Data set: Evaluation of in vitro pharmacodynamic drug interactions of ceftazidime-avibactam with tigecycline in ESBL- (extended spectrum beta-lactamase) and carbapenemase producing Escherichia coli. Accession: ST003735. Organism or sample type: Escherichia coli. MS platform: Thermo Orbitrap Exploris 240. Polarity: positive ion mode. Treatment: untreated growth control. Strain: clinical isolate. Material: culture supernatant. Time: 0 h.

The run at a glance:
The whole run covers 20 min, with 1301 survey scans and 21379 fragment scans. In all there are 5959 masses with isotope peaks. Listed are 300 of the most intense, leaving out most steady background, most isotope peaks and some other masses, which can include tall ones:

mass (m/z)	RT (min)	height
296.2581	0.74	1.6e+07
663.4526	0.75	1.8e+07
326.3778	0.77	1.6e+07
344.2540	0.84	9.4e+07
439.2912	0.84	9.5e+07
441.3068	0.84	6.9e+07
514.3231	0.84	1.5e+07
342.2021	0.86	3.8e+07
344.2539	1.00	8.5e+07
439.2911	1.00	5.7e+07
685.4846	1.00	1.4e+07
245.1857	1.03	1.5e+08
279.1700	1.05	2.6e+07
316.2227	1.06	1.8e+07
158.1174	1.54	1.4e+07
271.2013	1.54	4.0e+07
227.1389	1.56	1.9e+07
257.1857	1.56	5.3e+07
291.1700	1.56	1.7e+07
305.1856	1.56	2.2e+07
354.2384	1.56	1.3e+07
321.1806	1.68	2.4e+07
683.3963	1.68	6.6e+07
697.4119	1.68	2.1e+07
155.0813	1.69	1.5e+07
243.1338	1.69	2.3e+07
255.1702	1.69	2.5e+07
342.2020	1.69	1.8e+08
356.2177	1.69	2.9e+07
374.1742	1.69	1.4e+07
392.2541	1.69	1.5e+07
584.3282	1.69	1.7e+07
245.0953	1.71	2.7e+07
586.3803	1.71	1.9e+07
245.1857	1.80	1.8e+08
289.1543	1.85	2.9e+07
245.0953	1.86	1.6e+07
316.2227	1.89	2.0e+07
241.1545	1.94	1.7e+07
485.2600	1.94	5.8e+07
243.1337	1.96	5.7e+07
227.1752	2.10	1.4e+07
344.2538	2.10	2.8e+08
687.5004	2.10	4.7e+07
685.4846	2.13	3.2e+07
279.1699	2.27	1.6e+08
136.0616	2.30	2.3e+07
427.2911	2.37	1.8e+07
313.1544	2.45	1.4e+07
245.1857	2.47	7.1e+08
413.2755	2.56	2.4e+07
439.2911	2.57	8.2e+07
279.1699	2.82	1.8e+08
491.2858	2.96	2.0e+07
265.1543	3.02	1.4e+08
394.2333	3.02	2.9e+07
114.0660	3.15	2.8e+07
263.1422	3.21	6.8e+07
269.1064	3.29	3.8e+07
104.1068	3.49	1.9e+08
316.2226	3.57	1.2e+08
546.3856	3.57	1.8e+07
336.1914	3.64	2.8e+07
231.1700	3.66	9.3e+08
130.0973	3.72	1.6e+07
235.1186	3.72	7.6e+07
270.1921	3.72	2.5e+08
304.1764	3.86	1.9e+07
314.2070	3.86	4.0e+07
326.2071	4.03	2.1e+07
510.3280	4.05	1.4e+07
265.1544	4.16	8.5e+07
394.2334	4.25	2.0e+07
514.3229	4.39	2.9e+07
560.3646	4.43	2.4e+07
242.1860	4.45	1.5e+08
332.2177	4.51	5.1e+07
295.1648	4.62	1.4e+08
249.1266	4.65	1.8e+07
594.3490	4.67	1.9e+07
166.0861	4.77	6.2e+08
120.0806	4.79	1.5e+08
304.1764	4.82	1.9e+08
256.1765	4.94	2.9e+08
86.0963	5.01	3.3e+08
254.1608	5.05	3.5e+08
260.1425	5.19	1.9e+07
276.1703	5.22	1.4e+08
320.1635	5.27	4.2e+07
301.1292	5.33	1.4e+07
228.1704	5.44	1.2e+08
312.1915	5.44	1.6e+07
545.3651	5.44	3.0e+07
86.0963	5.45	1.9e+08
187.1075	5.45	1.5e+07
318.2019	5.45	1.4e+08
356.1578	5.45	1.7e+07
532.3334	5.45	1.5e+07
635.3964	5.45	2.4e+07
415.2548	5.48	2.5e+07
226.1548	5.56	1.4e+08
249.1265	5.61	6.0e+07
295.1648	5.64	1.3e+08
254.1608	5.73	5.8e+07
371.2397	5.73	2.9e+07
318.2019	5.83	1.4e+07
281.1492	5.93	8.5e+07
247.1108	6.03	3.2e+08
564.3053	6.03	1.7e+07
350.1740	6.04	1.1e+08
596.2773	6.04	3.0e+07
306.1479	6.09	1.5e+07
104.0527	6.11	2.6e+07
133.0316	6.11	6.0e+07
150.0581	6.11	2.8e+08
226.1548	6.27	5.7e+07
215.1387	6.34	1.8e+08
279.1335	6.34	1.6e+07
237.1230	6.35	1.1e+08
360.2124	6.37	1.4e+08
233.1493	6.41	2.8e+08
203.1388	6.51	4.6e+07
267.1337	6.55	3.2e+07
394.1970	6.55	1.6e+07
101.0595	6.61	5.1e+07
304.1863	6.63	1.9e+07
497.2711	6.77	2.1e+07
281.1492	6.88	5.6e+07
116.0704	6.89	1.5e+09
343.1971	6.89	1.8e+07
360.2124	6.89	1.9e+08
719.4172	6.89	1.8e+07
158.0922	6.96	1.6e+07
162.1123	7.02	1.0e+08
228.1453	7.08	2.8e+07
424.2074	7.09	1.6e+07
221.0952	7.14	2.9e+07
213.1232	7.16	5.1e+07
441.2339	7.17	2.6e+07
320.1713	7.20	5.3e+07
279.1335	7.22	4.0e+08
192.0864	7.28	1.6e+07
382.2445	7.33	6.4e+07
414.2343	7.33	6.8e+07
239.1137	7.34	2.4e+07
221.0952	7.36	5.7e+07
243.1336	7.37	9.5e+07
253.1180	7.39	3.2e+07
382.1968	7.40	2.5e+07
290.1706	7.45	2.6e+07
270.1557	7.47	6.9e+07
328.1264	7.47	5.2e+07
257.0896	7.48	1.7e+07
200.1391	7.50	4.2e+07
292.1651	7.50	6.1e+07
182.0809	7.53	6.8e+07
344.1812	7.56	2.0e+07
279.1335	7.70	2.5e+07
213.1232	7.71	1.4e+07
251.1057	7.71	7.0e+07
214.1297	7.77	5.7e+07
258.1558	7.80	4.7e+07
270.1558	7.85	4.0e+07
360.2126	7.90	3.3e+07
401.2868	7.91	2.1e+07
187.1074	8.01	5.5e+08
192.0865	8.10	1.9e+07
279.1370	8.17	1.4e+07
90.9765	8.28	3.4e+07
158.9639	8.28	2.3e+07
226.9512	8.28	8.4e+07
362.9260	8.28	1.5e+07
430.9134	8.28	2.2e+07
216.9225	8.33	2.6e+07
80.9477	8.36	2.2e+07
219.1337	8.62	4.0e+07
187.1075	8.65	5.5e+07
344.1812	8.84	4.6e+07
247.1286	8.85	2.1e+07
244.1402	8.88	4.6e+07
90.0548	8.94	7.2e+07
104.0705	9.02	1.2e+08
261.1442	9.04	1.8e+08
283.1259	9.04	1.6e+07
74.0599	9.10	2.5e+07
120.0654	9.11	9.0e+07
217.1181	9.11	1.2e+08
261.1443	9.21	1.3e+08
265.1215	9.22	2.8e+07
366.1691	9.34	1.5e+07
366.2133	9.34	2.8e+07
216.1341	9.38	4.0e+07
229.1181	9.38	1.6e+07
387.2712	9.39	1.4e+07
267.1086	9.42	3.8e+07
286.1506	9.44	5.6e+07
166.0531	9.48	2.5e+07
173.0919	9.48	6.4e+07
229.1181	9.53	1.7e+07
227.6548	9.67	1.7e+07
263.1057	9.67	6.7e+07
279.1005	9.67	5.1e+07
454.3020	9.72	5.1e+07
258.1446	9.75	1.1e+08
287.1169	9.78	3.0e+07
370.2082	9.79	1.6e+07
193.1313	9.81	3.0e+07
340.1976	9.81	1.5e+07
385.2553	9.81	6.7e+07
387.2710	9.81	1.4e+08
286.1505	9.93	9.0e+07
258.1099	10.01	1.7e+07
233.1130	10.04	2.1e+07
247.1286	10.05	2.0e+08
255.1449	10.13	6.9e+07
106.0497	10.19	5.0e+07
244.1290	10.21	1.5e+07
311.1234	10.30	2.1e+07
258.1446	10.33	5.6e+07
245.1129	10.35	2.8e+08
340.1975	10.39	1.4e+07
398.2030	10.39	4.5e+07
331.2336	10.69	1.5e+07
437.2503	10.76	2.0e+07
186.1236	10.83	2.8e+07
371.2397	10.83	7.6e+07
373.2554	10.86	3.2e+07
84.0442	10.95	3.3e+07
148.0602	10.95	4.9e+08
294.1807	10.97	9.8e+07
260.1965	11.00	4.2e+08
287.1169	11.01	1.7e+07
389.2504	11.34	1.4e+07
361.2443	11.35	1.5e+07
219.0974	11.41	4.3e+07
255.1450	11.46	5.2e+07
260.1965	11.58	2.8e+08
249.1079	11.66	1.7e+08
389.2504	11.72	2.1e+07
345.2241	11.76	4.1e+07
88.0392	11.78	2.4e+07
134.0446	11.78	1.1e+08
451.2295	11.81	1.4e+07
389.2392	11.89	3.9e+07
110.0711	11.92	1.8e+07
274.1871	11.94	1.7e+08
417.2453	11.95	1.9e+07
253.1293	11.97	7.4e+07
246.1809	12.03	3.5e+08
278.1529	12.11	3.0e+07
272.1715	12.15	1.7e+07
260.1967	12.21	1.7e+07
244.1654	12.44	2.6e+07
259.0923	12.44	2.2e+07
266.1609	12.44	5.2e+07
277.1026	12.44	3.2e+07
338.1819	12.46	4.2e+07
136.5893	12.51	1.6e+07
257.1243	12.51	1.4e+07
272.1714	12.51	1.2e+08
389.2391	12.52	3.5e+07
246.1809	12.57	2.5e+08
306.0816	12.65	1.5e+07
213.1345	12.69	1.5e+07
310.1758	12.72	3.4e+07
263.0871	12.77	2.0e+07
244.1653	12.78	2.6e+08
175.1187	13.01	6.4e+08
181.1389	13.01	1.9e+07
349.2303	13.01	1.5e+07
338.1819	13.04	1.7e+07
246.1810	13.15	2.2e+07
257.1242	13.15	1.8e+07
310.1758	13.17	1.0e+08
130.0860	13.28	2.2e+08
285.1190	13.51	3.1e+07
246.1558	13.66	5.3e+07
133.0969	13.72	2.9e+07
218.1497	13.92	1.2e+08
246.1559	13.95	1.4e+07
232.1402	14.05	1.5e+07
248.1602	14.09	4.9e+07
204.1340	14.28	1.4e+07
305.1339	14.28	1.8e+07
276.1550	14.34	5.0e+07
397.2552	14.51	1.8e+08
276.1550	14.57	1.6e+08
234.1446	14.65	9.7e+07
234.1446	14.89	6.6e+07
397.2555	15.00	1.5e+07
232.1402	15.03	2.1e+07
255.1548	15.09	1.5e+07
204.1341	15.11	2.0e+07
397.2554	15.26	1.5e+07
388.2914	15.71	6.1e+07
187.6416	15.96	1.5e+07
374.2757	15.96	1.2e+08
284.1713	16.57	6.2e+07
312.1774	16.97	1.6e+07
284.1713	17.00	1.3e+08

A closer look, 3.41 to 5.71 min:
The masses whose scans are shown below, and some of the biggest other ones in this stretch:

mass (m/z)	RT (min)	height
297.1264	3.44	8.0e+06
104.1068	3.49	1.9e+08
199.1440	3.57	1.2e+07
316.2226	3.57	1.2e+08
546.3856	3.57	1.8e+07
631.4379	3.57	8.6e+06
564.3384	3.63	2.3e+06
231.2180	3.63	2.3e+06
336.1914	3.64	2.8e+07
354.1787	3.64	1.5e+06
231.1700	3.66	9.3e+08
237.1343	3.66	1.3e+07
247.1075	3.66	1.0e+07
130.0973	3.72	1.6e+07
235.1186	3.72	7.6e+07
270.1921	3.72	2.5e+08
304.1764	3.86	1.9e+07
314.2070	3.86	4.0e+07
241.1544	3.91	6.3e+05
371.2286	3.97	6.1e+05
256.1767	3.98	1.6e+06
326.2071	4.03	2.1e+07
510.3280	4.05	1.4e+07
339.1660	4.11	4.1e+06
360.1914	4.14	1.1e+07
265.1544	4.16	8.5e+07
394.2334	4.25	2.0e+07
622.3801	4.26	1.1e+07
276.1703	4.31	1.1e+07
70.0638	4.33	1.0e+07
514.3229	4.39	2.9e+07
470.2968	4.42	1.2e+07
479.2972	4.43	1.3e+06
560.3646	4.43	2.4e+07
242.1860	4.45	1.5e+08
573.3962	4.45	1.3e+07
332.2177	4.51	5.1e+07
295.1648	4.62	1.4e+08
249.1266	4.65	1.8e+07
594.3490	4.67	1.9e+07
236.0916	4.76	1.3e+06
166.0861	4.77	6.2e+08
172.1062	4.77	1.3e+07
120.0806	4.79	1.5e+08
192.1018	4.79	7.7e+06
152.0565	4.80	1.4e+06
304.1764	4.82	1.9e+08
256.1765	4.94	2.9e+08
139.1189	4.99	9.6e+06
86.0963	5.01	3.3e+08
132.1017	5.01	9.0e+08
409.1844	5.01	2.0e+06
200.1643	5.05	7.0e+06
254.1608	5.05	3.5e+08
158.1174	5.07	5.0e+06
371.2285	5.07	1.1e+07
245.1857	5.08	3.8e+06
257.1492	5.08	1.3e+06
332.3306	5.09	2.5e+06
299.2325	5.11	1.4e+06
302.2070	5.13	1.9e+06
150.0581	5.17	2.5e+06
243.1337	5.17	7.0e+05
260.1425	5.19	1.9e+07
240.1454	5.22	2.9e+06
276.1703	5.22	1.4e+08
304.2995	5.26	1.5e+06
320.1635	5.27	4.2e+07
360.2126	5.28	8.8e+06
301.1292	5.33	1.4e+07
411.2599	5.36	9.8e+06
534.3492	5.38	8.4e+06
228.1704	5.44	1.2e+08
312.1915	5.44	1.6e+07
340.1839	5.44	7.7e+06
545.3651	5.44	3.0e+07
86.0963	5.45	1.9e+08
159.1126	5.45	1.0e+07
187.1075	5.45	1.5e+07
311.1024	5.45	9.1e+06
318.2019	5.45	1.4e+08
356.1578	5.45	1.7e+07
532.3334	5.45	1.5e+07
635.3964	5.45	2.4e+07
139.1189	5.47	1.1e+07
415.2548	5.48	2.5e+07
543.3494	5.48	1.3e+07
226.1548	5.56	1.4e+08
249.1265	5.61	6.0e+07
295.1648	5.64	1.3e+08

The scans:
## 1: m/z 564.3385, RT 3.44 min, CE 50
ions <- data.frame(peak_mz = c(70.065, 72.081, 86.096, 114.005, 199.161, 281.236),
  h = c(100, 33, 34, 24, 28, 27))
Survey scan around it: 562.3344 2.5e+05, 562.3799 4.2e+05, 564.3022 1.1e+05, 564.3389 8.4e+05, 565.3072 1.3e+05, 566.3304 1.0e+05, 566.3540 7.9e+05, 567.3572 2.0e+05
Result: Low-mass fragments fit 86.096 C5H12N+, 72.081 C4H10N+, 70.065 C4H8N+.

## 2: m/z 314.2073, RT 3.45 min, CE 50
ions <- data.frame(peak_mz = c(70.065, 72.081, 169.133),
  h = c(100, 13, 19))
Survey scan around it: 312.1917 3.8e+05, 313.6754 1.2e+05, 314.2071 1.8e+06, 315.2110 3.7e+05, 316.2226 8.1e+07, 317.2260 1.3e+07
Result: Tentatively Pro-Val-Val, CC(C)C(NC(=O)C(NC(=O)C1CCCN1)C(C)C)C(=O)O or a related isomer (C15H27N3O4, [M+H]+).
Annotated peaks:
  70.065 C4H8N+
  72.081 C4H10N+
  169.133 C9H17N2O+

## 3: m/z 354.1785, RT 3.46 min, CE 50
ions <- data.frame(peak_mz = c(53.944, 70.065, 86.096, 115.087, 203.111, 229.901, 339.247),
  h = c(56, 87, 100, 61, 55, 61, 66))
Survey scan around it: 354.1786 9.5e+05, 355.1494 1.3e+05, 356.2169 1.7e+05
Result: Likely CC(C)C(N)C(=O)NC(C(=O)NC(C(=O)O)C(C)C)C(C)C or a close isomer (C15H29N3O4, [M+K]+). Class: Polypeptides. Another ion of the same compound would help confirm this.
Annotated peaks:
  70.065 C4H8N+
  86.096 C5H12N+
  115.087 C5H11N2O+

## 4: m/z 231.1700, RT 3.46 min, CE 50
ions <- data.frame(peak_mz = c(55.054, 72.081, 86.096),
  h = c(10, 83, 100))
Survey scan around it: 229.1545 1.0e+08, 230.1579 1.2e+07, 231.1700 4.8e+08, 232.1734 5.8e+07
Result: Tentatively ValylIsoleucine, CCC(C)C(NC(=O)C(N)C(C)C)C(=O)O or a related isomer (C11H22N2O3, [M+H]+).
Annotated peaks:
  55.054 C4H7+
  72.081 C4H10N+
  86.096 C5H12N+

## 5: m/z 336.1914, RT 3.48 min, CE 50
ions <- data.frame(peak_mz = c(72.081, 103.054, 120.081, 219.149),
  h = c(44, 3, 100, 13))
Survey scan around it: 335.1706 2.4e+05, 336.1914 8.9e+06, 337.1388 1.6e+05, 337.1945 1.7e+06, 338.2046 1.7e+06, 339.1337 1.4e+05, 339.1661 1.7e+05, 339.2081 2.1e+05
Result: Ion C17H26N3O4+, likely [M+H]+ of C17H25N3O4; structure open.
Annotated peaks:
  72.081 C4H10N+
  120.081 C8H10N+
  219.149 C13H19N2O+

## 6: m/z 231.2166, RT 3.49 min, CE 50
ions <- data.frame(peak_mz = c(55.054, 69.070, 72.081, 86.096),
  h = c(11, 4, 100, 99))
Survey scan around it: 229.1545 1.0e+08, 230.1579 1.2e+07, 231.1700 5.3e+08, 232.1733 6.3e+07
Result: Low-mass fragments fit 86.096 C5H12N+, 72.081 C4H10N+. The spectrum may be mixed.

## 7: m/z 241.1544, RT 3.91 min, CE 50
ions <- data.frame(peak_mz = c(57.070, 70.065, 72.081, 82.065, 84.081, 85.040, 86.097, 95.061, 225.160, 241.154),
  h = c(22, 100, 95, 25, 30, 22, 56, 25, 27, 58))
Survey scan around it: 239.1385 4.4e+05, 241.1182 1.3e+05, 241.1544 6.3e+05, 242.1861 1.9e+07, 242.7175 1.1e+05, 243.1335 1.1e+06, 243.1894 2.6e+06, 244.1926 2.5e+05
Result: Composition C12H21N2O3+; not identified further.
Annotated peaks:
  57.070 C4H9+
  70.065 C4H8N+
  72.081 C4H10N+
  82.065 C5H8N+
  84.081 C5H10N+
  85.040 C3H5N2O+
  86.097 C5H12N+
  95.061 C5H7N2+
  241.154 precursor

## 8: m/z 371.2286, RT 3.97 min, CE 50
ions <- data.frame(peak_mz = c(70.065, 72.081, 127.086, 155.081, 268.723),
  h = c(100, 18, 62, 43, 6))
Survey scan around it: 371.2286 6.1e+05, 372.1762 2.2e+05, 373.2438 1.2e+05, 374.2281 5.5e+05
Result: Ion C17H31N4O5+, likely [M+H]+ of C17H30N4O5; structure open.
Structure candidates for C17H30N4O5 [M+H]+, most likely first:
  CC(C)C(NC(=O)C(NC(=O)C1CCCN1C(=O)CN)C(C)C)C(=O)O (in silico): 0.22
  none of these: 0.78
Annotated peaks:
  70.065 C4H8N+
  72.081 C4H10N+
  127.086 C6H11N2O+
  155.081 C7H11N2O2+

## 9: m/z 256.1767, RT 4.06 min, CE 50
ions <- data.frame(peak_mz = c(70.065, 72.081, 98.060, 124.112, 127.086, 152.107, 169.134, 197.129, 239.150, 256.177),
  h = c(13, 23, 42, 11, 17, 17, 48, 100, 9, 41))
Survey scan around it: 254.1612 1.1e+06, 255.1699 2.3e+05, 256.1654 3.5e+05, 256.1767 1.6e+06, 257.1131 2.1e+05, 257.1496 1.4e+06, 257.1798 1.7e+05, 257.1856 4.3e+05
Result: Ion C11H22N5O2+, likely [M+H]+ of C11H21N5O2; structure open. Class: Carboxylic acids and derivatives.
Structure candidates for C11H21N5O2 [M+H]+, most likely first:
  CC(C)C1NC(=O)C(CCCNC(=N)N)NC1=O (in silico): 0.20
  none of these: 0.80
Annotated peaks:
  70.065 C4H8N+
  72.081 C4H10N+
  98.060 C5H8NO+
  124.112 C8H14N+
  127.086 C6H11N2O+
  152.107 C9H14NO+
  169.134 C9H17N2O+ (C2H5N3O lost)
  197.129 C10H17N2O2+ (CH5N3 lost)
  239.150 C11H19N4O2+ (NH3 lost)
  256.177 precursor

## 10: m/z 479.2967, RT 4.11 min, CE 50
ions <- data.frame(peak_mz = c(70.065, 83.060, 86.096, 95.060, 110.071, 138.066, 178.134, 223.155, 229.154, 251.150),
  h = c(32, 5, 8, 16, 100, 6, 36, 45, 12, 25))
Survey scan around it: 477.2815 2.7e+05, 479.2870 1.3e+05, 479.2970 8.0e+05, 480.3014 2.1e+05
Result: Ion C23H39N6O5+, likely [M+H]+ of C23H38N6O5; structure open.
Structure candidates for C23H38N6O5 [M+H]+, most likely first:
  CC(C)CC(NC(=O)C1CCCN1C(=O)C(CC(C)C)NC(=O)C(N)Cc1cnc[nH]1)C(=O)O (in silico): 0.08
  CCC(C)C(NC(=O)C1CCCN1C(=O)C(NC(=O)C(N)Cc1cnc[nH]1)C(C)CC)C(=O)O (in silico): 0.03
  CCC(C)C(NC(=O)C1CCCN1C(=O)C(CC(C)C)NC(=O)C(N)Cc1cnc[nH]1)C(=O)O (in silico): 0.03
  CCC(C)C(NC(=O)C(N)Cc1cnc[nH]1)C(=O)N1CCCC1C(=O)NC(CC(C)C)C(=O)O (in silico): 0.03
  none of these: 0.83
Annotated peaks:
  70.065 C4H8N+
  83.060 C4H7N2+
  86.096 C5H12N+
  95.060 C5H7N2+
  110.071 C5H8N3+
  138.066 C6H8N3O+
  178.134 C10H16N3+
  223.155 C11H19N4O+
  229.154 C11H21N2O3+
  251.150 C12H19N4O2+

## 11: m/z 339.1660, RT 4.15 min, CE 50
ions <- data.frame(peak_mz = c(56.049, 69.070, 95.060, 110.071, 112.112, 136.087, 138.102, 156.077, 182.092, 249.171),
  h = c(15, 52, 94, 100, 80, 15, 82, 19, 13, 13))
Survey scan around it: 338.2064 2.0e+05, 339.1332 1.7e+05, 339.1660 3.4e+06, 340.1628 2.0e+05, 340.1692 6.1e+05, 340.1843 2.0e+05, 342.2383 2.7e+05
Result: Ion formula probably C15H23N4O5+.
Annotated peaks:
  56.049 C3H6N+
  69.070 C5H9+
  95.060 C5H7N2+
  110.071 C5H8N3+
  112.112 C7H14N+
  136.087 C7H10N3+
  138.102 C7H12N3+
  156.077 C6H10N3O2+
  182.092 C8H12N3O2+
  249.171 C13H21N4O+ (C2H2O4 lost)

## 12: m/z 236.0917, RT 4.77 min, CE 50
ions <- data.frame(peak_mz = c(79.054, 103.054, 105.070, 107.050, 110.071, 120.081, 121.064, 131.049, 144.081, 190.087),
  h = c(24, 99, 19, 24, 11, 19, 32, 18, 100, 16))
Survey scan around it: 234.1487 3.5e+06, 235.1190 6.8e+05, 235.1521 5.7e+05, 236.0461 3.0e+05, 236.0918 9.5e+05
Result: Ion C12H14NO4+, likely [M+H]+ of C12H13NO4; structure open.
Structure candidates for C12H13NO4 [M+H]+, most likely first:
  CC(=NC(Cc1ccccc1)C(=O)O)C(=O)O (in silico): 0.09
  2-(2-carboxyethylideneamino)-3-phenylpropanoic acid, O=C(O)CC=NC(Cc1ccccc1)C(=O)O: 0.04
  2-(2-oxopropanoylamino)-3-phenylpropanoic acid, CC(=O)C(=O)NC(Cc1ccccc1)C(=O)O: 0.03
  none of these: 0.84
Annotated peaks:
  79.054 C6H7+
  103.054 C8H7+
  105.070 C8H9+
  107.050 C7H7O+
  120.081 C8H10N+
  121.064 C8H9O+
  131.049 C9H7O+
  144.081 C10H10N+ (C2H4O4 lost)
  190.087 C11H12NO2+ (CH2O2 lost)

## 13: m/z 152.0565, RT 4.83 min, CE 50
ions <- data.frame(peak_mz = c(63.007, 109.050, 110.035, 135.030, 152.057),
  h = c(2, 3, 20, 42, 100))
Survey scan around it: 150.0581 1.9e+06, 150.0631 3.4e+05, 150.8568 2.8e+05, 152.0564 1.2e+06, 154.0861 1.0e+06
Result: Composition C5H6N5O+; not identified further. Class: Imidazopyrimidines.
Annotated peaks:
  109.050 C4H5N4+ (HNCO lost)
  110.035 C4H4N3O+ (CH2N2 lost)
  135.030 C5H3N4O+ (NH3 lost)
  152.057 precursor

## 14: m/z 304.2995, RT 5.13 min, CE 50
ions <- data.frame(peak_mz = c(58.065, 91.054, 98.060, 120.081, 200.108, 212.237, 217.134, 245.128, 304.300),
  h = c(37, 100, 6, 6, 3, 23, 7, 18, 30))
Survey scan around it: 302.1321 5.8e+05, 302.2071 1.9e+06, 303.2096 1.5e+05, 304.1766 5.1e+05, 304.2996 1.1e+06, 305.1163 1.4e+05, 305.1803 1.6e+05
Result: [M]+ of C21H38N: Benzododecinium, CCCCCCCCCCCC[N+](C)(C)Cc1ccccc1, or an isomer much like it.
Annotated peaks:
  58.065 C3H8N+
  91.054 C7H7+
  120.081 C8H10N+
  212.237 C14H30N+ (C7H8 lost)
  304.300 precursor

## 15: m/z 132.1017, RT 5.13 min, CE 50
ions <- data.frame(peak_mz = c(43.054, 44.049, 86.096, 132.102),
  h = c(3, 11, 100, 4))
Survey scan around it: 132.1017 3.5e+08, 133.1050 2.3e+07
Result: Level 3: C6H13NO2 | [M+H]+ | Leucine or isomer | CC(C)CC(N)C(=O)O Could also be Norleucine (CCCCC(N)C(=O)O).
Annotated peaks:
  43.054 C3H7+ (C3H7NO2 lost)
  44.049 C2H6N+ (C4H8O2 lost)
  86.096 C5H12N+ (CH2O2 lost)
  132.102 precursor

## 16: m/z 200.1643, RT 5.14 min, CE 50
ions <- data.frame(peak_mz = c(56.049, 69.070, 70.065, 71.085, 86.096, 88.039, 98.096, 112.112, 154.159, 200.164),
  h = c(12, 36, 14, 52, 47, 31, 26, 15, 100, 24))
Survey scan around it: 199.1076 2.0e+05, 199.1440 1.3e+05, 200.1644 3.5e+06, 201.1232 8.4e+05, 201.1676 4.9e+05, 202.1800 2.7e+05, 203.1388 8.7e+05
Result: Ion C11H22NO2+, likely [M+H]+ of C11H21NO2; structure open.
Annotated peaks:
  56.049 C3H6N+
  69.070 C5H9+
  70.065 C4H8N+
  71.085 C5H11+
  86.096 C5H12N+
  88.039 C3H6NO2+
  98.096 C6H12N+
  112.112 C7H14N+ (C4H8O2 lost)
  154.159 C10H20N+ (CH2O2 lost)
  200.164 precursor

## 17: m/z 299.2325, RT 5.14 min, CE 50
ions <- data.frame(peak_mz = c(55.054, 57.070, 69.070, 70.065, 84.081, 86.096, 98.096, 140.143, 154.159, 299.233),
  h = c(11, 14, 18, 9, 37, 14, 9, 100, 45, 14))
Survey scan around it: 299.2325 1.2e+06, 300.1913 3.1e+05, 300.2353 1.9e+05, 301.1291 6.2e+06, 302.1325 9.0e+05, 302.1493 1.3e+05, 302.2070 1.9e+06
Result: Ion C16H31N2O3+, likely [M+H]+ of C16H30N2O3; structure open.
Structure candidates for C16H30N2O3 [M+H]+, most likely first:
  CC(C)CC(NC(=O)C(C(C)C)N1CCCCC1)C(=O)O: 0.07
  CCC(C)C(NC(=O)C(C(C)C)N1CCCCC1)C(=O)O (in silico): 0.07
  none of these: 0.86
Annotated peaks:
  55.054 C4H7+
  57.070 C4H9+
  69.070 C5H9+
  70.065 C4H8N+
  84.081 C5H10N+
  86.096 C5H12N+
  98.096 C6H12N+
  140.143 C9H18N+
  154.159 C10H20N+
  299.233 precursor

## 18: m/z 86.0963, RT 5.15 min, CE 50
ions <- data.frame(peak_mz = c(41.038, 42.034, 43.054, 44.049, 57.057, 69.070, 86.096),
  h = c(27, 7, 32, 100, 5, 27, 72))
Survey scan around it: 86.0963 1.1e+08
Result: Appears at about the same time as scan 15, whose fragments include this mass, so it may be a piece formed before the scan. Going by this scan only: Composition C5H12N+; not identified further.
Annotated peaks:
  41.038 C3H5+ (C2H7N lost)
  42.034 C2H4N+ (C3H8 lost)
  43.054 C3H7+ (C2H5N lost)
  44.049 C2H6N+ (C3H6 lost)
  69.070 C5H9+ (NH3 lost)
  86.096 precursor

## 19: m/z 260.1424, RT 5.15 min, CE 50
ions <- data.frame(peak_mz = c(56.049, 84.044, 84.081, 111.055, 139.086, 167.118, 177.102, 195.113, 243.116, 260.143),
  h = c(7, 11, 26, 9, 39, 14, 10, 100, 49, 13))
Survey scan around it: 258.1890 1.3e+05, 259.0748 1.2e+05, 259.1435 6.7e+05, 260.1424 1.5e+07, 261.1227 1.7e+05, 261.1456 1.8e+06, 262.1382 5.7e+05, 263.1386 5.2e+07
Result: Ion C11H22N3O2S+, likely [M+H]+ of C11H21N3O2S; structure open.
Annotated peaks:
  56.049 C3H6N+
  84.044 C4H6NO+
  84.081 C5H10N+
  111.055 C5H7N2O+
  139.086 C7H11N2O+
  167.118 C9H15N2O+ (C2H7NOS lost)
  177.102 C10H13N2O+
  195.113 C10H15N2O2+
  243.116 C11H19N2O2S+ (NH3 lost)
  260.143 precursor

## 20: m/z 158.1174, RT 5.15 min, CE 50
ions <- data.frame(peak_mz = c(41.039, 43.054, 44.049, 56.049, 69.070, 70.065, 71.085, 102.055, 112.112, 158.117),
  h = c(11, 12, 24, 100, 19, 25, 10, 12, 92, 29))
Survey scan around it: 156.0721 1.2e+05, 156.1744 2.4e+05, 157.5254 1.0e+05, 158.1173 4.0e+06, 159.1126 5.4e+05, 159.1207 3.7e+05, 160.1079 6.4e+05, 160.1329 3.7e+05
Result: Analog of Azepane-2-carboxylic acid (O=C(O)C1CCCCCN1); mass difference +14.0157, +CH2. Formula C8H15NO2, [M+H]+. Suggests one more CH2 (methylated form or homolog). The formula is firmer than the structure.
Annotated peaks:
  41.039 C3H5+
  43.054 C3H7+
  44.049 C2H6N+
  56.049 C3H6N+
  69.070 C5H9+ (C3H7NO2 lost)
  70.065 C4H8N+ (C4H8O2 lost)
  112.112 C7H14N+ (CH2O2 lost)
  158.117 precursor

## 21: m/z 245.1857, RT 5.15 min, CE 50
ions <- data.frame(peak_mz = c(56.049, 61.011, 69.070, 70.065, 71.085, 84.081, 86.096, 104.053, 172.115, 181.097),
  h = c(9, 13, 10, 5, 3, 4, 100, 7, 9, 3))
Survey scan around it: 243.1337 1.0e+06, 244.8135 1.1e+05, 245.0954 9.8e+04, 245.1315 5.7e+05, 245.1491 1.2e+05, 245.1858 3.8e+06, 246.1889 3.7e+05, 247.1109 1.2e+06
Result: Ion C12H25N2O3+, likely [M+H]+ of C12H24N2O3; structure open. Class: Carboxylic acids and derivatives.
Annotated peaks:
  56.049 C3H6N+
  69.070 C5H9+
  70.065 C4H8N+
  84.081 C5H10N+
  86.096 C5H12N+

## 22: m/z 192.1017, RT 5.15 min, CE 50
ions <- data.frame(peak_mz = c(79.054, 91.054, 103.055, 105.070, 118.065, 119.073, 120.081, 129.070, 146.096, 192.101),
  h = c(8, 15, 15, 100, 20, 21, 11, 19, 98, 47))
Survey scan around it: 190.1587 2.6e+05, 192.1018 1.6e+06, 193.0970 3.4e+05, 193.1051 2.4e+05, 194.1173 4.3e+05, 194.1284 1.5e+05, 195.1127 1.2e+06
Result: Composition C11H14NO2+; not identified further.
Annotated peaks:
  79.054 C6H7+
  91.054 C7H7+
  103.055 C8H7+ (C3H7NO2 lost)
  105.070 C8H9+ (C3H5NO2 lost)
  118.065 C8H8N+ (C3H6O2 lost)
  119.073 C8H9N+•
  120.081 C8H10N+ (C3H4O2 lost)
  129.070 C10H9+ (CH5NO2 lost)
  146.096 C10H12N+ (CH2O2 lost)
  192.101 precursor

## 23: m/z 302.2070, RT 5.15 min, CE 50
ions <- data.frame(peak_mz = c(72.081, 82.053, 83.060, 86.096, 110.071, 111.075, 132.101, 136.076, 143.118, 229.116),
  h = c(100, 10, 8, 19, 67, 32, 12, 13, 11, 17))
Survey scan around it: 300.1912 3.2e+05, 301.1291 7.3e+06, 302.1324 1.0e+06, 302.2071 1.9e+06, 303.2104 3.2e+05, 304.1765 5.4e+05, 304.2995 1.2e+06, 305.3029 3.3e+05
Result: Ion C14H28N3O4+, likely [M+H]+ of C14H27N3O4; structure open.
Structure candidates for C14H27N3O4 [M+H]+, most likely first:
  Val-Ala-Ile, CCC(C)C(NC(=O)C(C)NC(=O)C(N)C(C)C)C(=O)O: 0.22
  Val-Ala-Leu, CC(C)CC(NC(=O)C(C)NC(=O)C(N)C(C)C)C(=O)O: 0.11
  none of these: 0.67
Annotated peaks:
  72.081 C4H10N+
  83.060 C4H7N2+
  86.096 C5H12N+
  110.071 C5H8N3+
  132.101 C6H14NO2+
  136.076 C8H10NO+
  143.118 C7H15N2O+

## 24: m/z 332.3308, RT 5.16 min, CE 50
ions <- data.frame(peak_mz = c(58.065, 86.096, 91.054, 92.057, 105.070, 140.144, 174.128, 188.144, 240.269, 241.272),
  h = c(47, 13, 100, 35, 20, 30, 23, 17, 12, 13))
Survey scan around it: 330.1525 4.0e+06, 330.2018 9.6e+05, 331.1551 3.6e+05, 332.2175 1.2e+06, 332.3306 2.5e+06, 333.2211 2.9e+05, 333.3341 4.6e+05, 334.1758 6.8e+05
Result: Composition C23H42N+; not identified further.
Annotated peaks:
  58.065 C3H8N+
  86.096 C5H12N+
  91.054 C7H7+
  105.070 C8H9+
  140.144 C9H18N+
  240.269 C16H34N+ (C7H8 lost)

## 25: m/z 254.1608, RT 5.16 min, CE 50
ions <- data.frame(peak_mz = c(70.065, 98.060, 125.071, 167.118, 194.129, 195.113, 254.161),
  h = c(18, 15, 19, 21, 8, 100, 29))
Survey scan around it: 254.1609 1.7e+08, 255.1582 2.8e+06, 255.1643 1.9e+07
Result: Composition C11H20N5O2+; not identified further.
Annotated peaks:
  70.065 C4H8N+
  98.060 C5H8NO+
  125.071 C6H9N2O+
  167.118 C9H15N2O+ (C2H5N3O lost)
  194.129 C10H16N3O+ (CH4N2O lost)
  195.113 C10H15N2O2+ (CH5N3 lost)
  254.161 precursor

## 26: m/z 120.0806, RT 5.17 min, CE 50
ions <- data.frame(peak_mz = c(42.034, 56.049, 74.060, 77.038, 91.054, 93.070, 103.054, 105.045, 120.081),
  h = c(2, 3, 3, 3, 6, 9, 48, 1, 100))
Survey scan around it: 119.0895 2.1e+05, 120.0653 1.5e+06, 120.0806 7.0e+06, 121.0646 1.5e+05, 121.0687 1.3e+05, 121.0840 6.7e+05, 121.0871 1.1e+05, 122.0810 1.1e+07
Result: Composition C8H10N+; not identified further. Possibly formed in the source.
Annotated peaks:
  56.049 C3H6N+ (C5H4 lost)
  77.038 C6H5+ (C2H5N lost)
  91.054 C7H7+ (CH3N lost)
  93.070 C7H9+ (HCN lost)
  103.054 C8H7+ (NH3 lost)
  120.081 precursor

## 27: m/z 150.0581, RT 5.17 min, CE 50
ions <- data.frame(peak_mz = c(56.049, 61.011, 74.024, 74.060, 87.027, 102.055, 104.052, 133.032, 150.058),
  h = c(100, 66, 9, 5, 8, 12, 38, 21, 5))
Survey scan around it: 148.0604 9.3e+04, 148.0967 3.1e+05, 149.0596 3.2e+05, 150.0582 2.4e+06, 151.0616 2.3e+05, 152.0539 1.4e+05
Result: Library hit: Methionine; C5H11NO2S; [M+H]+; CSCCC(N)C(=O)O.
Annotated peaks:
  56.049 C3H6N+ (C2H6O2S lost)
  61.011 C2H5S+ (C3H7NO2 lost)
  74.024 C2H4NO2+ (C3H8S lost)
  74.060 C3H8NO+ (C2H4OS lost)
  87.027 C4H7S+ (CH5NO2 lost)
  102.055 C4H8NO2+ (CH4S lost)
  104.052 C4H10NS+ (CH2O2 lost)
  133.032 C5H9O2S+ (NH3 lost)
  150.058 precursor

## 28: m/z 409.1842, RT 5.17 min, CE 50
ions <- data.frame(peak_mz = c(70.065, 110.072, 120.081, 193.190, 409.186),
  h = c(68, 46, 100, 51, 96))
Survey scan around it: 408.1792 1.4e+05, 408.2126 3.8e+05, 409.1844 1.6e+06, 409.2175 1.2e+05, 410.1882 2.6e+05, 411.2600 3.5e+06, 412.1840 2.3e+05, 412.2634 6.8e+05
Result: Ion C17H30KN4O5+, likely [M+K]+ of C17H30N4O5; structure open. Class: Polypeptides. Another ion of the same compound would help confirm this.
Annotated peaks:
  70.065 C4H8N+
  110.072 C5H8N3+
  120.081 C8H10N+
  409.186 precursor

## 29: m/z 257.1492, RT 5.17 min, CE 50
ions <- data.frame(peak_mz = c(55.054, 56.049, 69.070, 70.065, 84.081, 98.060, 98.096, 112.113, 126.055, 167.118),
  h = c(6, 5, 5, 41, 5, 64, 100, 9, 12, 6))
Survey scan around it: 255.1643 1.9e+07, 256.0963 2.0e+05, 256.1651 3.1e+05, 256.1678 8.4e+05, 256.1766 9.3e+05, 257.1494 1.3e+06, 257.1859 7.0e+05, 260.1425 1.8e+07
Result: Composition C12H21N2O4+; not identified further. Class: Carboxylic acids and derivatives.
Structure candidates for C12H20N2O4 [M+H]+, most likely first:
  CCC(C)C(NC(=O)C1CCCN1C=O)C(=O)O (in silico): 0.06
  CC(C)CC(NC(=O)C1CCCN1C=O)C(=O)O (in silico): 0.04
  none of these: 0.90
Annotated peaks:
  55.054 C4H7+
  56.049 C3H6N+
  69.070 C5H9+
  70.065 C4H8N+
  84.081 C5H10N+
  98.060 C5H8NO+
  98.096 C6H12N+
  112.113 C7H14N+
  126.055 C6H8NO2+
  167.118 C9H15N2O+ (C3H6O3 lost)

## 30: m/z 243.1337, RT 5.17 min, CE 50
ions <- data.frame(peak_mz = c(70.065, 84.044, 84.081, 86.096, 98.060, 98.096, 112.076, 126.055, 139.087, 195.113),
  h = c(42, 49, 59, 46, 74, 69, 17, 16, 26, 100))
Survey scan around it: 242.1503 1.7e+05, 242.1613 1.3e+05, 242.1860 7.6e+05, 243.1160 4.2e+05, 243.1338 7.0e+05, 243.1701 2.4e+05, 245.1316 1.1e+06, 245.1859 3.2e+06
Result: Composition C11H19N2O4+; not identified further.
Annotated peaks:
  70.065 C4H8N+
  84.044 C4H6NO+
  84.081 C5H10N+
  86.096 C5H12N+
  98.060 C5H8NO+
  98.096 C6H12N+
  112.076 C6H10NO+
  126.055 C6H8NO2+
  139.087 C7H11N2O+
  195.113 C10H15N2O2+ (CH4O2 lost)

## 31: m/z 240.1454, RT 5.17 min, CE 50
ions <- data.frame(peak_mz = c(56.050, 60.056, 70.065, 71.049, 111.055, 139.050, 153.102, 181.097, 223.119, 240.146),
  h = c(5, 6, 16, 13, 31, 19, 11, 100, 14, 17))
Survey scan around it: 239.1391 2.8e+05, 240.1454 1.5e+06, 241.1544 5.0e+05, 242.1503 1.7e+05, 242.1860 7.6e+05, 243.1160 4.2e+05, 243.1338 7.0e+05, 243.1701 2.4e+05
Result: Composition C10H18N5O2+; not identified further.
Annotated peaks:
  56.050 C3H6N+
  70.065 C4H8N+
  71.049 C4H7O+
  111.055 C5H7N2O+
  139.050 C6H7N2O2+
  153.102 C8H13N2O+ (C2H5N3O lost)
  181.097 C9H13N2O2+ (CH5N3 lost)
  223.119 C10H15N4O2+ (NH3 lost)
  240.146 precursor

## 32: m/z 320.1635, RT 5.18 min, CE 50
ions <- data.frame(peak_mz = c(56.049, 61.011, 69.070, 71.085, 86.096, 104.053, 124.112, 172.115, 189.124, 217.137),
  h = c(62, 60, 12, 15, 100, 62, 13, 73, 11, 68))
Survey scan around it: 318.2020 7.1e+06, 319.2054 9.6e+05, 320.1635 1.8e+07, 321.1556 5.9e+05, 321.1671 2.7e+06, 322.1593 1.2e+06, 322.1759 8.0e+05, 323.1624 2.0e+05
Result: Ion C13H26N3O4S+, likely [M+H]+ of C13H25N3O4S; structure open.
Structure candidates for C13H25N3O4S [M+H]+, most likely first:
  Met-Ile-Gly, CCC(C)C(NC(=O)C(N)CCSC)C(=O)NCC(=O)O: 0.35
  Met-Leu-Gly, CSCCC(N)C(=O)NC(CC(C)C)C(=O)NCC(=O)O: 0.08
  none of these: 0.57
Annotated peaks:
  56.049 C3H6N+
  61.011 C2H5S+
  69.070 C5H9+
  71.085 C5H11+
  86.096 C5H12N+
  104.053 C4H10NS+
  124.112 C8H14N+
  172.115 C9H18NS+
  189.124 C8H17N2O3+
  217.137 C10H21N2OS+

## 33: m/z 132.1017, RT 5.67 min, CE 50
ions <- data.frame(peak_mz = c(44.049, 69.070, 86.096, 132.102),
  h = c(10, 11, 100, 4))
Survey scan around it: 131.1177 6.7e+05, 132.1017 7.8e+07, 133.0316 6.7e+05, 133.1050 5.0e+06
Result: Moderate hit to Leucine, CC(C)CC(N)C(=O)O; C6H13NO2 as [M+H]+. The formula is firmer than the structure. The isomer Norleucine (CCCCC(N)C(=O)O) fits about as well.
Annotated peaks:
  44.049 C2H6N+ (C4H8O2 lost)
  69.070 C5H9+ (CH5NO2 lost)
  86.096 C5H12N+ (CH2O2 lost)
  132.102 precursor

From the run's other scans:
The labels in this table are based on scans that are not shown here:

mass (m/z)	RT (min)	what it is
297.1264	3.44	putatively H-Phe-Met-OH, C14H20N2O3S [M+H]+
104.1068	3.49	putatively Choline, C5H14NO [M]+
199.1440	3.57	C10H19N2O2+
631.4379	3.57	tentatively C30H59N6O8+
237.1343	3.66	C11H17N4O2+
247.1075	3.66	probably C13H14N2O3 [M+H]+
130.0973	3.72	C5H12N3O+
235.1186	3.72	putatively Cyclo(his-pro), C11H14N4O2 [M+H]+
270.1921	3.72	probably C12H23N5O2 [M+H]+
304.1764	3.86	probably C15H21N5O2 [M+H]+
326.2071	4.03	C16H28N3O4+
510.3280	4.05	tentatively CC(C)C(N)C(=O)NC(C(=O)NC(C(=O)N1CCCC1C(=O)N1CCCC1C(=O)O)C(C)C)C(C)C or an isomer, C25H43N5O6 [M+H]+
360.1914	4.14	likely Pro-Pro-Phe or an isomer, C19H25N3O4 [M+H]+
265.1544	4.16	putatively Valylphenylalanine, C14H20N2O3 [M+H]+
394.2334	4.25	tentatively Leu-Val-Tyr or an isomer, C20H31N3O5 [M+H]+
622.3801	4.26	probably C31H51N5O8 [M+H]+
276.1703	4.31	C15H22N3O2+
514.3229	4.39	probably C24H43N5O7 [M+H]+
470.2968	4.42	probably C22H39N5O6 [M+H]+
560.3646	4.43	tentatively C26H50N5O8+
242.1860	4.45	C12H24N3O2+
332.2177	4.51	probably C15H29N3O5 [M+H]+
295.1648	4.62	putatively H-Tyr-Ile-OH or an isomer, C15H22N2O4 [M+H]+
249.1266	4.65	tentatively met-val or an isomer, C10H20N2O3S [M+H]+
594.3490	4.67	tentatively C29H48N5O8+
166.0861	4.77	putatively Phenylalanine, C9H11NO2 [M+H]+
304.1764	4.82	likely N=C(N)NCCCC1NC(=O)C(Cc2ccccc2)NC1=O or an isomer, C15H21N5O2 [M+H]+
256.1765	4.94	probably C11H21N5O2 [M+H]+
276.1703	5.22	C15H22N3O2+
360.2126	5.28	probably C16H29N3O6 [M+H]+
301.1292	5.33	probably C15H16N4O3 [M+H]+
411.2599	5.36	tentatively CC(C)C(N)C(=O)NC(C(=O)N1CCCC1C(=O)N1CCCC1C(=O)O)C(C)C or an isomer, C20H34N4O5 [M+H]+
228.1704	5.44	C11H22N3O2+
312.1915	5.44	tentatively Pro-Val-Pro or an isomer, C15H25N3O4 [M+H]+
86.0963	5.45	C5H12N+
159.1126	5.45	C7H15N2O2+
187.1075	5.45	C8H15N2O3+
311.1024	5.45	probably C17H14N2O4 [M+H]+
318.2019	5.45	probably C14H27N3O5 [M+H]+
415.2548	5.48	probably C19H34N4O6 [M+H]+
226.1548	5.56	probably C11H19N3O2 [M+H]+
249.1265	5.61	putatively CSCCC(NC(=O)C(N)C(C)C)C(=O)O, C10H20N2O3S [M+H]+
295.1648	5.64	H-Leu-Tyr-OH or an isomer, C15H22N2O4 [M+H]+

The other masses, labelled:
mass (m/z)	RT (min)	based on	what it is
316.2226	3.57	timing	probably [M+H]+ of the molecule that gives 354.1787 (likely CC(C)C(N)C(=O)NC(C(=O)NC(C(=O)O)C(C)C)C(C)C or an isomer)
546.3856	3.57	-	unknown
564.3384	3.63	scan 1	unknown
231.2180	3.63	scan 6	unknown
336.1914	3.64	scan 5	probably C17H25N3O4 [M+H]+
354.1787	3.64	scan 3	likely CC(C)C(N)C(=O)NC(C(=O)NC(C(=O)O)C(C)C)C(C)C or an isomer, C15H29N3O4 [M+K]+
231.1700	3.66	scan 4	tentatively ValylIsoleucine or an isomer, C11H22N2O3 [M+H]+
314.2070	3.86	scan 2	tentatively Pro-Val-Val or an isomer, C15H27N3O4 [M+H]+
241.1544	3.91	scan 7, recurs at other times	C12H21N2O3+ (perhaps background, or a peak's tail)
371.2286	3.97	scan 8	probably C17H30N4O5 [M+H]+
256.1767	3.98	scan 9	probably C11H21N5O2 [M+H]+
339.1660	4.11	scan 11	tentatively C15H23N4O5+
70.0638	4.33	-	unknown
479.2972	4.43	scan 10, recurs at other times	probably C23H38N6O5 [M+H]+ (perhaps background, or a peak's tail)
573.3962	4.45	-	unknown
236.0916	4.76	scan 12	probably C12H13NO4 [M+H]+
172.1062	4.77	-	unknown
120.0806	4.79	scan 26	C8H10N+
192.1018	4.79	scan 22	C11H14NO2+
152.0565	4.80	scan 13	C5H6N5O+
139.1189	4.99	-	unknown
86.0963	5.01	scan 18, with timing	C5H12N+, probably an in-source fragment of the molecule that gives 132.1017 (tentatively Leucine or an isomer)
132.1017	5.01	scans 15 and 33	tentatively Leucine or an isomer, C6H13NO2 [M+H]+
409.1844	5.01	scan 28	probably C17H30N4O5 [M+K]+
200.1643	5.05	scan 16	probably C11H21NO2 [M+H]+
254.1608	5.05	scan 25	C11H20N5O2+
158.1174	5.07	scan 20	probably C8H15NO2 [M+H]+
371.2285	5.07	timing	probably [M+H]+ of the molecule that gives 409.1844 (C17H30N4O5)
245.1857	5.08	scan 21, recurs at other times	probably C12H24N2O3 [M+H]+ (perhaps background, or a peak's tail)
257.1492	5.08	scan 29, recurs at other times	C12H21N2O4+ (perhaps background, or a peak's tail)
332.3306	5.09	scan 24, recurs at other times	C23H42N+ (perhaps background, or a peak's tail)
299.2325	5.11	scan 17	probably C16H30N2O3 [M+H]+
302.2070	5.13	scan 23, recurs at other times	probably C14H27N3O4 [M+H]+ (perhaps background, or a peak's tail)
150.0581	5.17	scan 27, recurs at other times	putatively Methionine, C5H11NO2S [M+H]+ (perhaps background, or a peak's tail)
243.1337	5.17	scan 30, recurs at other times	C11H19N2O4+ (perhaps background, or a peak's tail)
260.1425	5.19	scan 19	probably C11H21N3O2S [M+H]+
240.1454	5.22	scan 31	C10H18N5O2+
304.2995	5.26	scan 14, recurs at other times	Benzododecinium or an isomer, C21H38N [M]+, usually a lab contaminant (perhaps background, or a peak's tail)
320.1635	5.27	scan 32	probably C13H25N3O4S [M+H]+
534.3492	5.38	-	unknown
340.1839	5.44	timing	probably [M+Na]+ of the molecule that gives 318.2019 (C14H27N3O5)
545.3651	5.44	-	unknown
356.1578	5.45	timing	probably [M+K]+ of the molecule that gives 318.2019 (C14H27N3O5)
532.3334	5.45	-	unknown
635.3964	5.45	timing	probably [2M+H]+ of the molecule that gives 318.2019 (C14H27N3O5)
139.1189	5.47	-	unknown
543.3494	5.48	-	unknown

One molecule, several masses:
- At 3.64 min, 2 masses probably come from one molecule, likely CC(C)C(N)C(=O)NC(C(=O)NC(C(=O)O)C(C)C)C(C)C or an isomer (C15H29N3O4): 354.1787 [M+K]+ and 316.2226 [M+H]+.
- At 5.01 min, 2 masses probably come from one molecule, tentatively Leucine or an isomer (C6H13NO2): 132.1017 [M+H]+ and 86.0963 fragment.
- At 5.01 min, 2 masses probably come from one molecule, C17H30N4O5: 409.1844 [M+K]+ and 371.2285 [M+H]+.
- At 5.45 min, 4 masses probably come from one molecule, C14H27N3O5: 318.2019 [M+H]+, 340.1839 [M+Na]+, 356.1578 [M+K]+ and 635.3964 [2M+H]+.